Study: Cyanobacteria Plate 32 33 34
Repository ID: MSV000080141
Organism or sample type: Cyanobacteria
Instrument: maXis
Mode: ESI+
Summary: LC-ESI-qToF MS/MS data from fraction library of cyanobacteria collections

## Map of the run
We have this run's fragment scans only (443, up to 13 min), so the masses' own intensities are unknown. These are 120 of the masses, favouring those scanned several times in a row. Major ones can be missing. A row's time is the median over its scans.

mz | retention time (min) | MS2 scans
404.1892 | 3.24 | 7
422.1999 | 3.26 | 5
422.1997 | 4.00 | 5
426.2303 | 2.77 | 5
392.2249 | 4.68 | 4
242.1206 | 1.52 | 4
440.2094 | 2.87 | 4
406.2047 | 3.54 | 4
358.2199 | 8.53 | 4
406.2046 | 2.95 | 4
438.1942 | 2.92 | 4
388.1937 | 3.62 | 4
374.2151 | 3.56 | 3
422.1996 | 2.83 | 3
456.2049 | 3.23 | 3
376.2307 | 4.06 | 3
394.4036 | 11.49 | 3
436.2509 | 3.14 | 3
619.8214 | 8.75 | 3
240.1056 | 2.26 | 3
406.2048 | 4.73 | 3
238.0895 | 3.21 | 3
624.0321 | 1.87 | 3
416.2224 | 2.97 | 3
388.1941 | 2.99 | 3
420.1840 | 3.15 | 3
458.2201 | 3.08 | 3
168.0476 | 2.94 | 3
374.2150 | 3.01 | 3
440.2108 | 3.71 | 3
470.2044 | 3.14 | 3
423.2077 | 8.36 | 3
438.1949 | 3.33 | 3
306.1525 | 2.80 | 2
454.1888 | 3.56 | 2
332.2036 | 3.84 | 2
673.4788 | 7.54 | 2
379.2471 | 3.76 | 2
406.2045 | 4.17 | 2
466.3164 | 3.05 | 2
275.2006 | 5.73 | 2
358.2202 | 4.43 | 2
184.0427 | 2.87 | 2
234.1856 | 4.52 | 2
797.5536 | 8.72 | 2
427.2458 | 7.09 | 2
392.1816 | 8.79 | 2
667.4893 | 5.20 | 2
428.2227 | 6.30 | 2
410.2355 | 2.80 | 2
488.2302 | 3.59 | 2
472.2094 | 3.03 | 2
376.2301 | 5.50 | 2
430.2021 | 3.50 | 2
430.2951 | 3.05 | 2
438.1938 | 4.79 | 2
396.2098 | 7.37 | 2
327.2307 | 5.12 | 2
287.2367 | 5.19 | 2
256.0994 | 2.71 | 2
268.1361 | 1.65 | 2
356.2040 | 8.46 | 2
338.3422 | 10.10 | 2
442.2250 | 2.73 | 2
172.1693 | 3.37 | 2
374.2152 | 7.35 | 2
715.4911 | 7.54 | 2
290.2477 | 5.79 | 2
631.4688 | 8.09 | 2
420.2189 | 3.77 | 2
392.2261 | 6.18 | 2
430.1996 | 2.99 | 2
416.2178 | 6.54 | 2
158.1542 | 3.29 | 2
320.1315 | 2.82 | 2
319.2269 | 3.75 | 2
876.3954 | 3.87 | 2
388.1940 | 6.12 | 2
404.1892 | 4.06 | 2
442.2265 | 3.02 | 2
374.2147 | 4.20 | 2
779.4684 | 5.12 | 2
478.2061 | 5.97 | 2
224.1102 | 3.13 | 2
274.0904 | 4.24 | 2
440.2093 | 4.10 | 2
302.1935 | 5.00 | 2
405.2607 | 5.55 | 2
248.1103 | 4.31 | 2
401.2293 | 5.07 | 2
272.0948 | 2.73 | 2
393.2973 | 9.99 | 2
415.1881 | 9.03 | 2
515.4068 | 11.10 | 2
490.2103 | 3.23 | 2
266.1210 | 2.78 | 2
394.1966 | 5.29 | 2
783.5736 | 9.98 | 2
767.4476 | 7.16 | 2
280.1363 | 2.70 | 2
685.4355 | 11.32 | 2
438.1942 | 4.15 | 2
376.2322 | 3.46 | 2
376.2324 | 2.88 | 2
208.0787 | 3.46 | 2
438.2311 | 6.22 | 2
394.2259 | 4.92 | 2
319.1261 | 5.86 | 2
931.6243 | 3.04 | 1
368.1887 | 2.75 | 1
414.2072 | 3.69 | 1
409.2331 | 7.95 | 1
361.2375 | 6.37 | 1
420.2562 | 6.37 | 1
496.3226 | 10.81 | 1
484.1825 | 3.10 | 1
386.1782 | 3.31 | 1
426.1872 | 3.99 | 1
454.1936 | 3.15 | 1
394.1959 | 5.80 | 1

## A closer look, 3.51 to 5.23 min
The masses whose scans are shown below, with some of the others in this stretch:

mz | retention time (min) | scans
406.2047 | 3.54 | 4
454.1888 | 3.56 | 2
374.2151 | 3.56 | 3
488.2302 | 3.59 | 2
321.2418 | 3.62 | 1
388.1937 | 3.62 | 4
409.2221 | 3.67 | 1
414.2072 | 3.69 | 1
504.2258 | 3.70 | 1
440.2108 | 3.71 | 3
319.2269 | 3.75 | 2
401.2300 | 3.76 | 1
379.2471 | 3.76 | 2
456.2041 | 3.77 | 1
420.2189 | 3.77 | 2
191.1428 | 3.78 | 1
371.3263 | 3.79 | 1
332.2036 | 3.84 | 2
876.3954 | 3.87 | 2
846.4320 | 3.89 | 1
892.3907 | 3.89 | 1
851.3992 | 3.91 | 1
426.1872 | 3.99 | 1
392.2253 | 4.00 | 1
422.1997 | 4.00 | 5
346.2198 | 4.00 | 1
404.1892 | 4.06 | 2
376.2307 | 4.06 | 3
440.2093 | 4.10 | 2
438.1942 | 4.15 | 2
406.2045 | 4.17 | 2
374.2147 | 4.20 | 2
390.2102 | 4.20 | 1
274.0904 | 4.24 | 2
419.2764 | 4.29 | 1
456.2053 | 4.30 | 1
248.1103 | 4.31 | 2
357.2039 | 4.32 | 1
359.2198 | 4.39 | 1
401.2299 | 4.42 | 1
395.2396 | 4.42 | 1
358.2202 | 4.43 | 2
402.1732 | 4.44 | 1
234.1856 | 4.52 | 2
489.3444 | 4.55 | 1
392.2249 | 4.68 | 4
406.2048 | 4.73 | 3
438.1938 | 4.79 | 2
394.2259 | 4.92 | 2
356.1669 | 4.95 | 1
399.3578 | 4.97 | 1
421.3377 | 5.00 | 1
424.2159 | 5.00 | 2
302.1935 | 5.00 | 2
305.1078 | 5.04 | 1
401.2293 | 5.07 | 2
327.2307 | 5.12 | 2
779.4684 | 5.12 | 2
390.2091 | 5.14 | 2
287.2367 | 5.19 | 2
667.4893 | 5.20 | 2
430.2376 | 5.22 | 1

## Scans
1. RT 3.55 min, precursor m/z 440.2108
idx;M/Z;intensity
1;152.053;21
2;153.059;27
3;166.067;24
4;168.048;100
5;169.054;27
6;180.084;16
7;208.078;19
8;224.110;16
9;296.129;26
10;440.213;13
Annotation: Candidate ion formulas, none certain: C22H34NO6S+ 0.60. Top candidate: [M+H]+ of C22H33NO6S. If C22H34NO6S+: fragments: 224.110 C12H18NOS+, 208.078 C11H14NOS+, 180.084 C10H14NS+, 168.048 C8H10NOS+.

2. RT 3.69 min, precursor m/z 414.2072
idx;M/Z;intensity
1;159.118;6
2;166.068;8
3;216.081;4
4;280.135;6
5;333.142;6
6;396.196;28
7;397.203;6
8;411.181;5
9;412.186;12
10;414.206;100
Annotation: Precursor loses H2O to 396.196. Fragments with one fitting formula: 159.118 C12H15+.

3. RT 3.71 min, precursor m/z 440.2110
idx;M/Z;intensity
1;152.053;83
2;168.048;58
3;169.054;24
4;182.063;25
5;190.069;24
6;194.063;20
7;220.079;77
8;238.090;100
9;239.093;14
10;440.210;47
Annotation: Candidate ion formulas, none certain: C22H34NO6S+ 0.53. If C22H34NO6S+: peaks explained: 238.090 C12H16NO2S+, 220.079 C12H14NOS+, 194.063 C10H12NOS+, 190.069 C11H12NS+, 182.063 C9H12NOS+, 168.048 C8H10NOS+.

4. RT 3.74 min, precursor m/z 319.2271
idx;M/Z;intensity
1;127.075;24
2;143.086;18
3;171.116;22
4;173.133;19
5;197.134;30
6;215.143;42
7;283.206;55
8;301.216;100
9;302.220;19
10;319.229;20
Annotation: Composition C20H31O3+; not identified further.
Assigned peaks:
- 127.075: C7H11O2+
- 143.086: C11H11+
- 171.116: C13H15+
- 173.133: C13H17+
- 215.143: C15H19O+
- 283.206: C20H27O+
- 301.216: C20H29O2+
- 319.229: C20H31O3+ precursor

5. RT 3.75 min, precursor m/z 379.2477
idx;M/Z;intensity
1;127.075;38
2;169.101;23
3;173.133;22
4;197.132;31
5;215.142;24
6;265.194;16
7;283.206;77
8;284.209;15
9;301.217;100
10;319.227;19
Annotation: Likely formula C22H34O5 ([M+H]+, ion C22H35O5+).
Assigned peaks:
- 127.075: C7H11O2+
- 169.101: C13H13+
- 173.133: C13H17+
- 197.132: C15H17+
- 215.142: C15H19O+
- 265.194: C20H25+
- 283.206: C20H27O+
- 301.217: C20H29O2+
- 319.227: C20H31O3+

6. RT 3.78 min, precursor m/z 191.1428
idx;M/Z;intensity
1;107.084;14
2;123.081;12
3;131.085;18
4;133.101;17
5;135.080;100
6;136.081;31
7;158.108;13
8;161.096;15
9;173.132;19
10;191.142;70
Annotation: Composition C13H19O+; not identified further.
Possible structures for C13H18O [M+H]+ (probability):
- 4-(2,6,6-trimethylcyclohex-2-en-1-ylidene)but-3-en-2-one, CC(=O)C=C=C1C(C)=CCCC1(C)C (0.07)
- 4-[(E)-but-2-enylidene]-3,5,5-trimethylcyclohex-2-en-1-one, CC=CC=C1C(C)=CC(=O)CC1(C)C (0.06)
- not listed (0.87)
Assigned peaks:
- 123.081: C8H11O+
- 131.085: C10H11+
- 133.101: C10H13+
- 135.080: C9H11O+
- 161.096: C11H13O+
- 173.132: C13H17+
- 191.142: C13H19O+ precursor

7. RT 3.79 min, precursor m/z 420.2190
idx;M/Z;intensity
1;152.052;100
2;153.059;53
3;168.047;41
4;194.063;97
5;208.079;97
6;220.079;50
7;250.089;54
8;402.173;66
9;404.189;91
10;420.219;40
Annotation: Candidate ion formulas, none certain: C23H34NO4S+ 0.20.

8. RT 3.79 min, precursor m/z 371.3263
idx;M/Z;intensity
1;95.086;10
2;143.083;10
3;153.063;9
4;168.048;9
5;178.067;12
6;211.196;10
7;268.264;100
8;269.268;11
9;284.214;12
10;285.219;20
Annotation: Composition C21H43N2O3+; not identified further.
Assigned peaks:
- 95.086: C7H11+
- 268.264: C17H34NO+
- 285.219: C15H29N2O3+

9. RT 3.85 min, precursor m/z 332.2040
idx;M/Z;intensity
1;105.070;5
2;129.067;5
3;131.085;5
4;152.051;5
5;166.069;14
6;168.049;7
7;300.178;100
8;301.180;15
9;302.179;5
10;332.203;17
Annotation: Tentative composition C20H30NOS+.
Assigned peaks:
- 105.070: C8H9+
- 131.085: C10H11+
- 168.049: C8H10NOS+
- 300.178: C19H26NS+
- 332.203: C20H30NOS+ precursor

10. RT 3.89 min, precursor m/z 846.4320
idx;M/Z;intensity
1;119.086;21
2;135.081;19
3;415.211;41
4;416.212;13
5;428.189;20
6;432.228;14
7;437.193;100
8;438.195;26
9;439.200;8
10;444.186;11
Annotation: Fragments with one fitting formula: 135.081 C9H11O+, 119.086 C9H11+.

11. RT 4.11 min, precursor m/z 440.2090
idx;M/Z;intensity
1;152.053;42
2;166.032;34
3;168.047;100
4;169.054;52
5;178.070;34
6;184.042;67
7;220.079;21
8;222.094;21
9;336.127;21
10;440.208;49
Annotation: Candidate ion formulas, none certain: C22H34NO6S+ 0.22.

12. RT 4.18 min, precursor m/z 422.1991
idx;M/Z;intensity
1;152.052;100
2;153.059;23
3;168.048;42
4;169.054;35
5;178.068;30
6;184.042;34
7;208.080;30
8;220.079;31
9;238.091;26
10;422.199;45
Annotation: Tentative composition C22H32NO5S+.
Assigned peaks:
- 168.048: C8H10NOS+
- 169.054: C8H11NOS+•
- 184.042: C8H10NO2S+
- 208.080: C11H14NOS+
- 220.079: C12H14NOS+
- 422.199: C22H32NO5S+ precursor

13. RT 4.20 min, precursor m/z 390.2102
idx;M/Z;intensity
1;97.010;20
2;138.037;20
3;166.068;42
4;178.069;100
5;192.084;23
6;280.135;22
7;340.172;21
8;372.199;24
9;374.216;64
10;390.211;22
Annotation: Tentative composition C22H32NO3S+.
Assigned peaks:
- 97.010: C5H5S+
- 138.037: C7H8NS+
- 192.084: C11H14NS+
- 280.135: C15H22NO2S+
- 340.172: C21H26NOS+
- 372.199: C22H30NO2S+
- 390.211: C22H32NO3S+ precursor

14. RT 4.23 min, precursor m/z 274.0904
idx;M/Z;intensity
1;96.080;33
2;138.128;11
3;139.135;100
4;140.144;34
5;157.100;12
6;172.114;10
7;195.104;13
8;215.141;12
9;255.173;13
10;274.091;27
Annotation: Fragments with one fitting formula: 96.080 C6H10N+.

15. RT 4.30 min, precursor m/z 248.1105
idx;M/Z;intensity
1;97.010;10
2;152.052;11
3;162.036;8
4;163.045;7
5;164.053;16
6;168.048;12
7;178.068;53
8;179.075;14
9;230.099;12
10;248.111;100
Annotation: Tentative composition C14H18NOS+.
Assigned peaks:
- 97.010: C5H5S+
- 163.045: C9H9NS+•
- 164.053: C9H10NS+
- 168.048: C8H10NOS+
- 179.075: C10H13NS+•
- 230.099: C14H16NS+
- 248.111: C14H18NOS+ precursor

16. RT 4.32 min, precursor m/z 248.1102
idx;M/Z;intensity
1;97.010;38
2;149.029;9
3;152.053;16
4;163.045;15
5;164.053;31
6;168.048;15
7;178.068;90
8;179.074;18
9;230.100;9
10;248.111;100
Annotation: Tentative composition C14H18NOS+.
Assigned peaks:
- 97.010: C5H5S+
- 163.045: C9H9NS+•
- 164.053: C9H10NS+
- 168.048: C8H10NOS+
- 230.100: C14H16NS+
- 248.111: C14H18NOS+ precursor

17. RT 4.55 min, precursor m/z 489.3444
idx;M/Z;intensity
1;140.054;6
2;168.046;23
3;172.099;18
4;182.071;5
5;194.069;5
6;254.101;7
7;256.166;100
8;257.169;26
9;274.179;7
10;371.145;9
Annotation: Likely formula C15H23NO ([2M+Na]+, ion C30H46N2NaO2+). Likely class: Benzene and substituted derivatives. Another ion of the same compound would help confirm this.
Assigned peaks:
- 172.099: C11H12N2+•
- 256.166: C15H23NNaO+

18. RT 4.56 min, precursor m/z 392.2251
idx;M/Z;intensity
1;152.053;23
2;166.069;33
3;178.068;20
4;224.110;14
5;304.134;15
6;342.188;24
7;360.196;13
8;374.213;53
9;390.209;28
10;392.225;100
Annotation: Composition C22H34NO3S+; not identified further.
Assigned peaks:
- 224.110: C12H18NOS+
- 304.134: C17H22NO2S+
- 342.188: C21H28NOS+
- 374.213: C22H32NO2S+
- 392.225: C22H34NO3S+ precursor

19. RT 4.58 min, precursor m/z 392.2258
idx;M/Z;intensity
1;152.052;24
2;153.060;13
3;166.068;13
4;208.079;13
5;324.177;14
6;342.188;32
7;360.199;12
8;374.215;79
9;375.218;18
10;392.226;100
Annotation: Composition C22H34NO3S+; not identified further.
Assigned peaks:
- 208.079: C11H14NOS+
- 324.177: C21H26NS+
- 342.188: C21H28NOS+
- 360.199: C21H30NO2S+
- 374.215: C22H32NO2S+
- 392.226: C22H34NO3S+ precursor

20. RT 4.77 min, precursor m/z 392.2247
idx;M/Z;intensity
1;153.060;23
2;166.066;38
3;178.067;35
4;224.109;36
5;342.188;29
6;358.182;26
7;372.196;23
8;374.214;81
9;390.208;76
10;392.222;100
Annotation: Composition C22H34NO3S+; not identified further.
Assigned peaks:
- 224.109: C12H18NOS+
- 342.188: C21H28NOS+
- 358.182: C21H28NO2S+
- 374.214: C22H32NO2S+
- 392.222: C22H34NO3S+ precursor

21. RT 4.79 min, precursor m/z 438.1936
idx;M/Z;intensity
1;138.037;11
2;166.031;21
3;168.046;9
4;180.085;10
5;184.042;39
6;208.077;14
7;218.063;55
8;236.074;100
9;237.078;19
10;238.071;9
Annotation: Candidate ion formulas, none certain: C22H32NO6S+ 0.16.

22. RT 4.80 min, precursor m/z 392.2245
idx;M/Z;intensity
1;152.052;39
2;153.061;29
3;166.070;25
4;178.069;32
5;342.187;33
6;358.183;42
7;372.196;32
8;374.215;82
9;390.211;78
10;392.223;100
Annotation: Composition C22H34NO3S+; not identified further.
Assigned peaks:
- 342.187: C21H28NOS+
- 358.183: C21H28NO2S+
- 374.215: C22H32NO2S+
- 392.223: C22H34NO3S+ precursor

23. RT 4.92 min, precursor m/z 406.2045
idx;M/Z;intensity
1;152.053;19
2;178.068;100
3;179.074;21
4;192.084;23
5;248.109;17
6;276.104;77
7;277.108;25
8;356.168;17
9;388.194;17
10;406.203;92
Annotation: Precursor loses H2O to 388.194. Candidate ion formulas, none certain: C22H32NO4S+ 0.59. If C22H32NO4S+: fragments: 388.194 C22H30NO3S+, 356.168 C21H26NO2S+, 276.104 C15H18NO2S+, 248.109 C14H18NOS+, 192.084 C11H14NS+.

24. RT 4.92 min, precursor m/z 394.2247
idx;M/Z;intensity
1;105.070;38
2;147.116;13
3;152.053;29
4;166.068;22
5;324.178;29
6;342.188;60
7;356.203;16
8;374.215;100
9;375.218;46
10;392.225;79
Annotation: Fragments with one fitting formula: 147.116 C11H15+, 105.070 C8H9+.

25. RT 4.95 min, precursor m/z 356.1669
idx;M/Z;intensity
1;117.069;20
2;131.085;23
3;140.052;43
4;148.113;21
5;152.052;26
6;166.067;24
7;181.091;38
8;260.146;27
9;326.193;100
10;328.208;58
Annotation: Fragments with one fitting formula: 148.113 C10H14N+, 131.085 C10H11+, 117.069 C9H9+.

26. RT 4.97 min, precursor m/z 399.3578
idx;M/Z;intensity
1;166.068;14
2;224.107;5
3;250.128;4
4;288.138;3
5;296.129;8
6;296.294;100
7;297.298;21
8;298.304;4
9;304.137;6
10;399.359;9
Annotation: Likely pendecamaine, CCCCCCCCCCCCCCCC(=O)NCCC[N+](C)(C)CC(=O)[O-] or a close isomer (C23H46N2O3, [M+H]+). This scan alone may not settle the call.
Assigned peaks:
- 296.294: C19H38NO+
- 399.359: C23H47N2O3+ precursor

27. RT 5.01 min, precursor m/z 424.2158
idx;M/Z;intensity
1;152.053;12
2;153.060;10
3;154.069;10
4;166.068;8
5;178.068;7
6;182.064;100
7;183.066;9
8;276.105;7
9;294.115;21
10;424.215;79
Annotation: Candidate ion formulas, none certain: C22H34NO5S+ 0.55. Top candidate: [M+H]+ of C22H33NO5S. If C22H34NO5S+: assigned ions: 294.115 C15H20NO3S+, 276.105 C15H18NO2S+, 182.064 C9H12NOS+, 154.069 C8H12NS+.

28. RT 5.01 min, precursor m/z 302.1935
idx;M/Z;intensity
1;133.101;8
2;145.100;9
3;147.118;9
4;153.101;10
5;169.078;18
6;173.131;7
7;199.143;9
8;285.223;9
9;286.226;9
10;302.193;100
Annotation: Fragments with one fitting formula: 147.118 C11H15+, 133.101 C10H13+.

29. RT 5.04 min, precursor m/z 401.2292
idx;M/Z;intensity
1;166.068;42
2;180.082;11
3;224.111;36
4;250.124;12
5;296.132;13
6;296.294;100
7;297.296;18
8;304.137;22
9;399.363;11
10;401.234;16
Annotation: Tentative composition C22H34NaO5+. This scan alone may not settle the call. Much of the strong signal is not assigned to this ion.

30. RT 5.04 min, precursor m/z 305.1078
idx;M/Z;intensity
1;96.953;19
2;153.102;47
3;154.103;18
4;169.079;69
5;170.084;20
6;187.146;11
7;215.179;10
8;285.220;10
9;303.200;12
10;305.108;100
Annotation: Best structure, with high confidence: diazinon, CCOP(=S)(OCC)Oc1cc(C)nc(C(C)C)n1 (C12H21N2O3PS, [M+H]+).

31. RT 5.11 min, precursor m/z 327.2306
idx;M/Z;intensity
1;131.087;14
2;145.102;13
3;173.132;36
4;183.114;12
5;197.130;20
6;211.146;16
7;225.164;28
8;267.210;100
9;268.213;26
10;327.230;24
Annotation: Composition C22H31O2+; not identified further.
Assigned peaks:
- 145.102: C11H13+
- 173.132: C13H17+
- 225.164: C17H21+
- 267.210: C20H27+
- 327.230: C22H31O2+ precursor

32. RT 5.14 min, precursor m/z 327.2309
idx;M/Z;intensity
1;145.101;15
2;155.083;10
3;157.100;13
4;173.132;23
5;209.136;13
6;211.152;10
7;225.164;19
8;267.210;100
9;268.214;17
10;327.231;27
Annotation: Composition C22H31O2+; not identified further.
Assigned peaks:
- 145.101: C11H13+
- 173.132: C13H17+
- 225.164: C17H21+
- 267.210: C20H27+
- 327.231: C22H31O2+ precursor

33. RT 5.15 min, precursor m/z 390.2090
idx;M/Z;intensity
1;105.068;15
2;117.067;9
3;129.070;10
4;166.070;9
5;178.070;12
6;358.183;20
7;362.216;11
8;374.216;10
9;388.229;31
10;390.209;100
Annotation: Precursor loses CH4O to 358.183. Fragments with one fitting formula: 129.070 C10H9+.

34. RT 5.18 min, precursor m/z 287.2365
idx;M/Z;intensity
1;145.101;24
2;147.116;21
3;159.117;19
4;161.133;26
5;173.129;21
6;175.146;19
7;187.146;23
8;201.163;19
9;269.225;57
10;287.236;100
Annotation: Composition C20H31O+; not identified further.
Possible structures for C20H30O [M+H]+ (probability):
- Kaurenal, C=C1CC23CCC4C(C)(C=O)CCCC4(C)C2CCC1C3 (0.07)
- Dextropimarinal, C=CC1(C)C=C2CCC3C(C)(C=O)CCCC3(C)C2CC1 (0.05)
- not listed (0.88)
Assigned peaks:
- 145.101: C11H13+
- 147.116: C11H15+
- 159.117: C12H15+
- 161.133: C12H17+
- 201.163: C15H21+
- 269.225: C20H29+
- 287.236: C20H31O+ precursor

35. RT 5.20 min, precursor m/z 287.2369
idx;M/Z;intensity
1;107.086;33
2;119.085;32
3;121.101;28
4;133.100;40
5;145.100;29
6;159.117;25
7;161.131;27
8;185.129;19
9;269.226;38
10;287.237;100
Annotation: Composition C20H31O+; not identified further.
Assigned peaks:
- 107.086: C8H11+
- 119.085: C9H11+
- 121.101: C9H13+
- 133.100: C10H13+
- 145.100: C11H13+
- 159.117: C12H15+
- 269.226: C20H29+
- 287.237: C20H31O+ precursor

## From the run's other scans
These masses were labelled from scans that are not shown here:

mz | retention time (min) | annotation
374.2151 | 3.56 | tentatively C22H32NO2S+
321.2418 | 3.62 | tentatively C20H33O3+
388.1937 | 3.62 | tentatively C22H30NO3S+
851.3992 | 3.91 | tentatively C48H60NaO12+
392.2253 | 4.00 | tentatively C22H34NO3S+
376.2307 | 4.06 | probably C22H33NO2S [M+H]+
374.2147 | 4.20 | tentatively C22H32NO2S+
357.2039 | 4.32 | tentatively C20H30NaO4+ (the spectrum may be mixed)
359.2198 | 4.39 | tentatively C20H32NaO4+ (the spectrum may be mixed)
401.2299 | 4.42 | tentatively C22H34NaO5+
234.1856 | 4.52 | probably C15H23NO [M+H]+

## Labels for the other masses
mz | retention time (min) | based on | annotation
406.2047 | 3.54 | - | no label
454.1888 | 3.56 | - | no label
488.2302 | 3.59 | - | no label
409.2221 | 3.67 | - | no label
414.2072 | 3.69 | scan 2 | no label
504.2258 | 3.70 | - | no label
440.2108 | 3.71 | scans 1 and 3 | no label
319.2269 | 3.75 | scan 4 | C20H31O3+
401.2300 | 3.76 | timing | probably [M+Na]+ of the molecule that gives 379.2471 (C22H34O5)
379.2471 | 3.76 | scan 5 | probably C22H34O5 [M+H]+
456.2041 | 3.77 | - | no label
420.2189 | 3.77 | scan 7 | no label
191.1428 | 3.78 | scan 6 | C13H19O+
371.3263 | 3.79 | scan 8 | C21H43N2O3+
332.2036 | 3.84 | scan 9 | tentatively C20H30NOS+
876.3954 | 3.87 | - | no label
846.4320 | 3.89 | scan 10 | no label
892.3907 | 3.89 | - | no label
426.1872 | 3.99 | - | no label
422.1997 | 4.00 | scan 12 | tentatively C22H32NO5S+
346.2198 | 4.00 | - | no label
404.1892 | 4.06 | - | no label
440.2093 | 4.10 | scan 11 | no label
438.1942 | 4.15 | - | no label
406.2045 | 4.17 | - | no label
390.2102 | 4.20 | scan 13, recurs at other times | tentatively C22H32NO3S+ (perhaps background, or a peak's tail)
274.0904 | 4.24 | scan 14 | no label
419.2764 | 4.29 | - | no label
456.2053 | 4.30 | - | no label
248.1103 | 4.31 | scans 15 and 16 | tentatively C14H18NOS+
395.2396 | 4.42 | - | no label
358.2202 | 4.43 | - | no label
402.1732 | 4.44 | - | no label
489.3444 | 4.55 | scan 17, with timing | probably [2M+Na]+ of the molecule that gives 234.1856 (C15H23NO)
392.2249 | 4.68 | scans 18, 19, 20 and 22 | C22H34NO3S+
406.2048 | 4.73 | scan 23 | no label
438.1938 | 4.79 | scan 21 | no label
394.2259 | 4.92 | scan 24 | no label
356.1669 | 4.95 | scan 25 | no label
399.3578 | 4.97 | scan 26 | likely pendecamaine or an isomer, C23H46N2O3 [M+H]+, usually a lab contaminant
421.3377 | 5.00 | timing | probably [M+Na]+ of the molecule that gives 399.3578 (likely pendecamaine or an isomer), usually a lab contaminant
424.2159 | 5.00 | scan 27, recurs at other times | no label (perhaps background, or a peak's tail)
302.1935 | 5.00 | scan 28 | no label
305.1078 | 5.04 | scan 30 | likely diazinon, C12H21N2O3PS [M+H]+
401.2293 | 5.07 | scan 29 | tentatively C22H34NaO5+ (the spectrum may be mixed)
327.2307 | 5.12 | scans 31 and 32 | C22H31O2+
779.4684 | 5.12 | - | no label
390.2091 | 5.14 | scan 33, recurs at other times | no label (perhaps background, or a peak's tail)
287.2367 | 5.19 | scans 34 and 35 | C20H31O+
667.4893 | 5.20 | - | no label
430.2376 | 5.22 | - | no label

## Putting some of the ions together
- At 3.76 min, 2 masses probably come from one molecule, C22H34O5: 379.2471 [M+H]+ and 401.2300 [M+Na]+.
- At 4.52 min, 2 masses probably come from one molecule, C15H23NO: 234.1856 [M+H]+ and 489.3444 [2M+Na]+.
- At 4.97 min, 2 masses probably come from one molecule, likely pendecamaine or an isomer (C23H46N2O3), usually a lab contaminant: 399.3578 [M+H]+ and 421.3377 [M+Na]+.